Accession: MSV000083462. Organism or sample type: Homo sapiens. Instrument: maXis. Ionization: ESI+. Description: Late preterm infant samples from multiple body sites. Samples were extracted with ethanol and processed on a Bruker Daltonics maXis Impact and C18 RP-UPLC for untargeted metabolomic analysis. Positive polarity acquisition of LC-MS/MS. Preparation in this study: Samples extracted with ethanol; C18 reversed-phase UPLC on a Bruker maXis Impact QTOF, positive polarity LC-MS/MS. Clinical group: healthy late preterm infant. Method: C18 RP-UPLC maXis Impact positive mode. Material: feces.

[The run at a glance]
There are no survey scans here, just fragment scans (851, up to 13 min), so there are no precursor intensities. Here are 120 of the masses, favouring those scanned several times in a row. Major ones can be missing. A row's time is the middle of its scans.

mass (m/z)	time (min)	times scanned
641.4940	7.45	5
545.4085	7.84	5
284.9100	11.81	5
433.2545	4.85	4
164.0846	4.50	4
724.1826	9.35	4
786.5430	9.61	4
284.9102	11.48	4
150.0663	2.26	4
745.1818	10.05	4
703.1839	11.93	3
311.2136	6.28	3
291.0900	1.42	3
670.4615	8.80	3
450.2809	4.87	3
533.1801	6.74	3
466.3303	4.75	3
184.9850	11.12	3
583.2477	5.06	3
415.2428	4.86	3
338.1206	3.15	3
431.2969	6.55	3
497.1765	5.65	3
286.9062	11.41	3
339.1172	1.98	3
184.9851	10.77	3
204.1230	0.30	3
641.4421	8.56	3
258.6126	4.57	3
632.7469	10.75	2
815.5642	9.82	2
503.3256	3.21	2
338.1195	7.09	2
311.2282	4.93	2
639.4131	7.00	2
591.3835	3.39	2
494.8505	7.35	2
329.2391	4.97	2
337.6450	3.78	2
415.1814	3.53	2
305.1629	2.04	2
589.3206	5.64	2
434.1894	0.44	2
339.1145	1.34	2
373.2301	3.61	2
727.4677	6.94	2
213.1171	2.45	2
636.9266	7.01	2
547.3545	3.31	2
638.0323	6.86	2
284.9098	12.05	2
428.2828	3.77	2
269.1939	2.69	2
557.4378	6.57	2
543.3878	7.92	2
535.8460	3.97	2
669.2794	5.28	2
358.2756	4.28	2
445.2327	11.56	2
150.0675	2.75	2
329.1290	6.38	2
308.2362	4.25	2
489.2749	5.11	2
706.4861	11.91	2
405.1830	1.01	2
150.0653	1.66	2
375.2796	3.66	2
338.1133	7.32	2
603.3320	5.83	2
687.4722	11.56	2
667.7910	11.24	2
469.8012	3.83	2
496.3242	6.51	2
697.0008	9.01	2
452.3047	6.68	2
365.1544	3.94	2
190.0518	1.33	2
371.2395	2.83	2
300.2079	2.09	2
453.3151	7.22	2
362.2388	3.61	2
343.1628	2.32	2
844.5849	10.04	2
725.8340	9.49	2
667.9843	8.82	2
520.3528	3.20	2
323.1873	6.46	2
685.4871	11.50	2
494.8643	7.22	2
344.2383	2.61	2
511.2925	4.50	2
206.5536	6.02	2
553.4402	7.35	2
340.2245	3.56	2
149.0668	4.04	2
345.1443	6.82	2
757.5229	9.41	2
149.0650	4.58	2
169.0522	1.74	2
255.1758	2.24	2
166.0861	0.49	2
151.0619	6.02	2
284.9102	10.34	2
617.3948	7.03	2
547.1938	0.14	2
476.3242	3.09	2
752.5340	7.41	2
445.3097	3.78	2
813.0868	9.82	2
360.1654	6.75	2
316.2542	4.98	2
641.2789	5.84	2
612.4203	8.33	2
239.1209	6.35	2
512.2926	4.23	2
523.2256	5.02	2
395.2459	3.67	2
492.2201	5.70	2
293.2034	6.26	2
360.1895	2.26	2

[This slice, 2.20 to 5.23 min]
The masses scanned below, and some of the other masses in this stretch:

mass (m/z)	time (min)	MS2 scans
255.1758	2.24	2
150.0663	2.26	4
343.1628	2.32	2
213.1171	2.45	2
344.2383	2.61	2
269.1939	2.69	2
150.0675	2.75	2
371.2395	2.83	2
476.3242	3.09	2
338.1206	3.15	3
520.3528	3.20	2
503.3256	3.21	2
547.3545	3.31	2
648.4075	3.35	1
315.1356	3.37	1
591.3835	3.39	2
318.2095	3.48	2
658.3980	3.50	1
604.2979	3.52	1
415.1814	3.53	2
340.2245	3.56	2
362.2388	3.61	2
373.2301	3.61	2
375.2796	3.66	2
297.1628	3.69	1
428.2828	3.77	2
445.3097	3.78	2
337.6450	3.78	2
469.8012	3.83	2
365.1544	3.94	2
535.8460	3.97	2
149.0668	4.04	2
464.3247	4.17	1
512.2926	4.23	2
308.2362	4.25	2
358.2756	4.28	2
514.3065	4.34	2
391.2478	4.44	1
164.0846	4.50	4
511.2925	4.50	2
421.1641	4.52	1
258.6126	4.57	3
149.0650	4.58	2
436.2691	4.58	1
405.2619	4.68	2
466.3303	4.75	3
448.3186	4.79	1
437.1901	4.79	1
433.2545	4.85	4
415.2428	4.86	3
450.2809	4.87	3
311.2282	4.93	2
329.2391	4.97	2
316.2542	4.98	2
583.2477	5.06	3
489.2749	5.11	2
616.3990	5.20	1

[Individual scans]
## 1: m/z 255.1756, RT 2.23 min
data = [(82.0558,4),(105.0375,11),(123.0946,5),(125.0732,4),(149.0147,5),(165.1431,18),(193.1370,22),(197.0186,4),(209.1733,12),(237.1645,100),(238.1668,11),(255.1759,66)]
Precursor loses H2O to 237.1645. Tentative formulas, best first: C18H23O+ 0.58.

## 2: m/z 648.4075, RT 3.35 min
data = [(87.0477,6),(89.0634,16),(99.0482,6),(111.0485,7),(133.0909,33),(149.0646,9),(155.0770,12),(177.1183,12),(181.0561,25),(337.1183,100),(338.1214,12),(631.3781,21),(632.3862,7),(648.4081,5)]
Best ion formula, uncertain: C32H54N7O7+. This ion alone may not settle the call.
Annotated peaks: 648.4081: C32H54N7O7+ (precursor); 631.3781: C32H51N6O7+ (NH3 lost)

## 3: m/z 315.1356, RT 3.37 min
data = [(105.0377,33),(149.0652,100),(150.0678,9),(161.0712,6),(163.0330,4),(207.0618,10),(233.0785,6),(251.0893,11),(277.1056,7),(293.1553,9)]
Best ion formula, uncertain: C16H24ClO4+. This ion alone may not settle the call. Some main peaks are unassigned, so the spectrum may be mixed.

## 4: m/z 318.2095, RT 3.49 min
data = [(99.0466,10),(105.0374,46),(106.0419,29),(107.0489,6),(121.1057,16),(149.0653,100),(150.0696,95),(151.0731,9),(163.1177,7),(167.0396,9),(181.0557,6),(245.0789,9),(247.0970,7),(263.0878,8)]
Ion formula C19H28NO3+; adduct and structure open. A better scan would help confirm this. Some main peaks are unassigned, so the spectrum may be mixed.

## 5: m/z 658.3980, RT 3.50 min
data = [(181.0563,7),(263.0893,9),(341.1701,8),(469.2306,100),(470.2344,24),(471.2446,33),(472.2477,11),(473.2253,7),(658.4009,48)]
Tentative formulas, best first: C37H56NO9+ 0.09.

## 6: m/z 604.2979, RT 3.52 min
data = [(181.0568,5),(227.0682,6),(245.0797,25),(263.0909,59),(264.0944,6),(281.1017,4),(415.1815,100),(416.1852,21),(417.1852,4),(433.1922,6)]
Tentative formulas, best first: C28H46NO13+ 0.21.

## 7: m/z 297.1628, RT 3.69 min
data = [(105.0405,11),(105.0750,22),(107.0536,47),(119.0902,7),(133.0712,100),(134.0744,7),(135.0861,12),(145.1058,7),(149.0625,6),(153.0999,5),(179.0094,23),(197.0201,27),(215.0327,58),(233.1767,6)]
Best ion formula, uncertain: C18H21N2O2+. A better scan would help confirm this. Some main peaks are unassigned, so the spectrum may be mixed.

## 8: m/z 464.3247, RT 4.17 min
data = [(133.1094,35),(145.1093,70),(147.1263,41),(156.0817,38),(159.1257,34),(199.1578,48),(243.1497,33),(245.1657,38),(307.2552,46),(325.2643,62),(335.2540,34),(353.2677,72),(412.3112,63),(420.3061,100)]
Not annotated.

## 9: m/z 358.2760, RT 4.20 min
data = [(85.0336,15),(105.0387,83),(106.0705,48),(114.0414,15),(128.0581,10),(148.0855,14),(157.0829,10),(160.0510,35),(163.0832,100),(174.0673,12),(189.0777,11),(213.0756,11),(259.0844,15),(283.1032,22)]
Best ion formula, uncertain: C23H36NO2+. This ion alone may not settle the call. Some main peaks are unassigned, so the spectrum may be mixed.

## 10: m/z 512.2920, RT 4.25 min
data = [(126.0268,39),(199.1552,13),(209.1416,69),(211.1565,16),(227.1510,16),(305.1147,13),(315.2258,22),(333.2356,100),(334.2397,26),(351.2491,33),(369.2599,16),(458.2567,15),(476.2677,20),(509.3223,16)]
Precursor loses 2 H2O to 476.2677, 3 H2O to 458.2567.

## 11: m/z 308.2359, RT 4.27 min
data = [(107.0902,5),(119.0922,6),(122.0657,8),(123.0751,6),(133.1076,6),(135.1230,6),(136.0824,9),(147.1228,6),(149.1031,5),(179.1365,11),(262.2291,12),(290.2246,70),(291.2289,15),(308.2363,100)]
Precursor loses H2O to 290.2246, CH2O2 to 262.2291. Tentative formulas, best first: C17H30N3O2+ 0.21.

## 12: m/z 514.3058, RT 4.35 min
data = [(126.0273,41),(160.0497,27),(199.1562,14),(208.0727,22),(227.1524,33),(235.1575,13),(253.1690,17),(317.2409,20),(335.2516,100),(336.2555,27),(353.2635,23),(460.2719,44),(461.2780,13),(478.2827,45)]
Precursor loses 2 H2O to 478.2827, 3 H2O to 460.2719.

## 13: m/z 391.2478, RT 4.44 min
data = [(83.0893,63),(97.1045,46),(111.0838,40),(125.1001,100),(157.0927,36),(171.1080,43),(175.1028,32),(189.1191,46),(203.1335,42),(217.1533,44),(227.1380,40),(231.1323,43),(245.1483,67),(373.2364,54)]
Best ion formula, uncertain: C21H36NaO5+. This ion alone may not settle the call. Some main peaks are unassigned, so the spectrum may be mixed.

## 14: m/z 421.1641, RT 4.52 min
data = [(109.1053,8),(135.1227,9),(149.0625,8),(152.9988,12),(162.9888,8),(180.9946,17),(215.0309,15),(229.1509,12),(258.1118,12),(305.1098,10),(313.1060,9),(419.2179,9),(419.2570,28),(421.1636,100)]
Best ion formula, uncertain: C23H26NaO6+. This ion alone may not settle the call.

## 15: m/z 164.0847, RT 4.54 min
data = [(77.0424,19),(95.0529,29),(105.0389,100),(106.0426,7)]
Tentative formulas, best first: C5H14N3OS+ 0.38.

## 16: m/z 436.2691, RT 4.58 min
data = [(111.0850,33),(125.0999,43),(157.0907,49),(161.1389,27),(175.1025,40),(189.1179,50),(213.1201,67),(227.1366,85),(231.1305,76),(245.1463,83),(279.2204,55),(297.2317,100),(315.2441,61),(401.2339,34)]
Best ion formula, uncertain: C24H38NO6+. This spectrum alone may not be enough to confirm it.

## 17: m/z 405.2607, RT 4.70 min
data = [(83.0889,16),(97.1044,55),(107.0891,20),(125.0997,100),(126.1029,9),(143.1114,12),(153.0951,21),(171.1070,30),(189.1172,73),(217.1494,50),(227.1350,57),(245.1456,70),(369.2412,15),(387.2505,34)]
Best ion formula, uncertain: C24H37O5+. A better scan would help confirm this. Some main peaks are unassigned, so the spectrum may be mixed.

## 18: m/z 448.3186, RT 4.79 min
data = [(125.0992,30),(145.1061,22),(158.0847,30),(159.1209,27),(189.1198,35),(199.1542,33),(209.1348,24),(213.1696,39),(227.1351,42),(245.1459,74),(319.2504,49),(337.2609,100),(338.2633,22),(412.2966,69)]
Precursor loses 2 H2O to 412.2966.

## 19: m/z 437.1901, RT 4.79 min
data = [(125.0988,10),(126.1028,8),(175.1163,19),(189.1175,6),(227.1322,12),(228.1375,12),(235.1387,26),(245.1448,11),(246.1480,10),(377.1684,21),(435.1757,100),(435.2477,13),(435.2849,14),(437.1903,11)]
Precursor loses C2H4O2 to 377.1684. Tentative formulas, best first: C25H29N2O3S+ 0.08.

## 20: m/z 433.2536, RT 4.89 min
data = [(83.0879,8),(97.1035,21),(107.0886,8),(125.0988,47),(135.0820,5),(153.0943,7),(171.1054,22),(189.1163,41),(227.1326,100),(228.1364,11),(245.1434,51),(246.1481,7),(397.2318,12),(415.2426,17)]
Precursor loses H2O to 415.2426, 2 H2O to 397.2318.

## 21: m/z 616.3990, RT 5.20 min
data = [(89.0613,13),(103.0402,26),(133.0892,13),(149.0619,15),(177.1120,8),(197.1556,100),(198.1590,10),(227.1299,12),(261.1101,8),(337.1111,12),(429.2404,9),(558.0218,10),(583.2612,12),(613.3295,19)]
Likely formula C28H54O13 ([M+NH4]+, ion C28H58NO13+). A better scan would help confirm this.
Annotated peaks: 261.1101: C15H17O4+; 227.1299: C12H19O4+; 197.1556: C12H21O2+; 177.1120: C8H17O4+; 103.0402: C4H7O3+; 89.0613: C4H9O2+

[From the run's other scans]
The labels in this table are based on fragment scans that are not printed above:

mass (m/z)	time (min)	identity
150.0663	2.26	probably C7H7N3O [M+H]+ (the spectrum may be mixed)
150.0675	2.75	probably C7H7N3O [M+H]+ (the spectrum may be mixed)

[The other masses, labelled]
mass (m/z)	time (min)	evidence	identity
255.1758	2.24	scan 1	not assigned
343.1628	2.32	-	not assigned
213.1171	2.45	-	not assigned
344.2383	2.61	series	likely a PEG-type polymer or detergent, in a series 44.026 Da apart in neutral mass
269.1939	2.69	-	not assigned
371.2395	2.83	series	likely a PEG-type polymer or detergent, in a series 44.026 Da apart in neutral mass
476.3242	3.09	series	likely a PEG-type polymer or detergent, in a series 44.026 Da apart in neutral mass
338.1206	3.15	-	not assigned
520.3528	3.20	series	likely a PEG-type polymer or detergent, in a series 44.026 Da apart in neutral mass
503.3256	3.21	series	likely a PEG-type polymer or detergent, in a series 44.026 Da apart in neutral mass
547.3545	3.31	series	likely a PEG-type polymer or detergent, in a series 44.026 Da apart in neutral mass
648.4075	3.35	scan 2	tentatively C32H54N7O7+
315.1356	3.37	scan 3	tentatively C16H24ClO4+ (the spectrum may be mixed)
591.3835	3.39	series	likely a PEG-type polymer or detergent, in a series 44.026 Da apart in neutral mass
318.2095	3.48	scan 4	probably C19H28NO3+ (the spectrum may be mixed)
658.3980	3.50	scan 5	not assigned
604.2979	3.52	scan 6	not assigned
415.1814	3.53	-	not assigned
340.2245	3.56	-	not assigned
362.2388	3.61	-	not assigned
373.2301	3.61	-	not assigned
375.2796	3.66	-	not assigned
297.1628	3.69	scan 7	tentatively C18H21N2O2+ (the spectrum may be mixed)
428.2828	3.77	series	likely a PEG-type polymer or detergent, in a series 44.026 Da apart in neutral mass
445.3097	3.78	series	likely a PEG-type polymer or detergent, in a series 44.026 Da apart in neutral mass
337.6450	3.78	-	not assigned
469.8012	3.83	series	likely a PEG-type polymer or detergent, in a series 44.026 Da apart in neutral mass
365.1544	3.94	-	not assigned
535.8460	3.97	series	likely a PEG-type polymer or detergent, in a series 44.026 Da apart in neutral mass
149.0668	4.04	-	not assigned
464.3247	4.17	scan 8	not assigned
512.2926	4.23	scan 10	not assigned
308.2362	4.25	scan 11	not assigned
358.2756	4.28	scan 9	tentatively C23H36NO2+ (the spectrum may be mixed)
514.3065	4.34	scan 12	not assigned
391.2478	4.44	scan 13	tentatively C21H36NaO5+ (the spectrum may be mixed)
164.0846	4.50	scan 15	not assigned
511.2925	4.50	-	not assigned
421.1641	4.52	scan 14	tentatively C23H26NaO6+
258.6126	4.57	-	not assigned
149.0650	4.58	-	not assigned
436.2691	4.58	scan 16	tentatively C24H38NO6+
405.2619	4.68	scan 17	tentatively C24H37O5+ (the spectrum may be mixed)
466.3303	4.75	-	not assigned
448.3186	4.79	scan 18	not assigned
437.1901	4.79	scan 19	not assigned
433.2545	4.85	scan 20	not assigned
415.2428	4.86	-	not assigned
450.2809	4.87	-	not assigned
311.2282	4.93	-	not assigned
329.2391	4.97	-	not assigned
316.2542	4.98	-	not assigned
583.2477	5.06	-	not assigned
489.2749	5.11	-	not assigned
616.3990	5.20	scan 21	probably C28H54O13 [M+NH4]+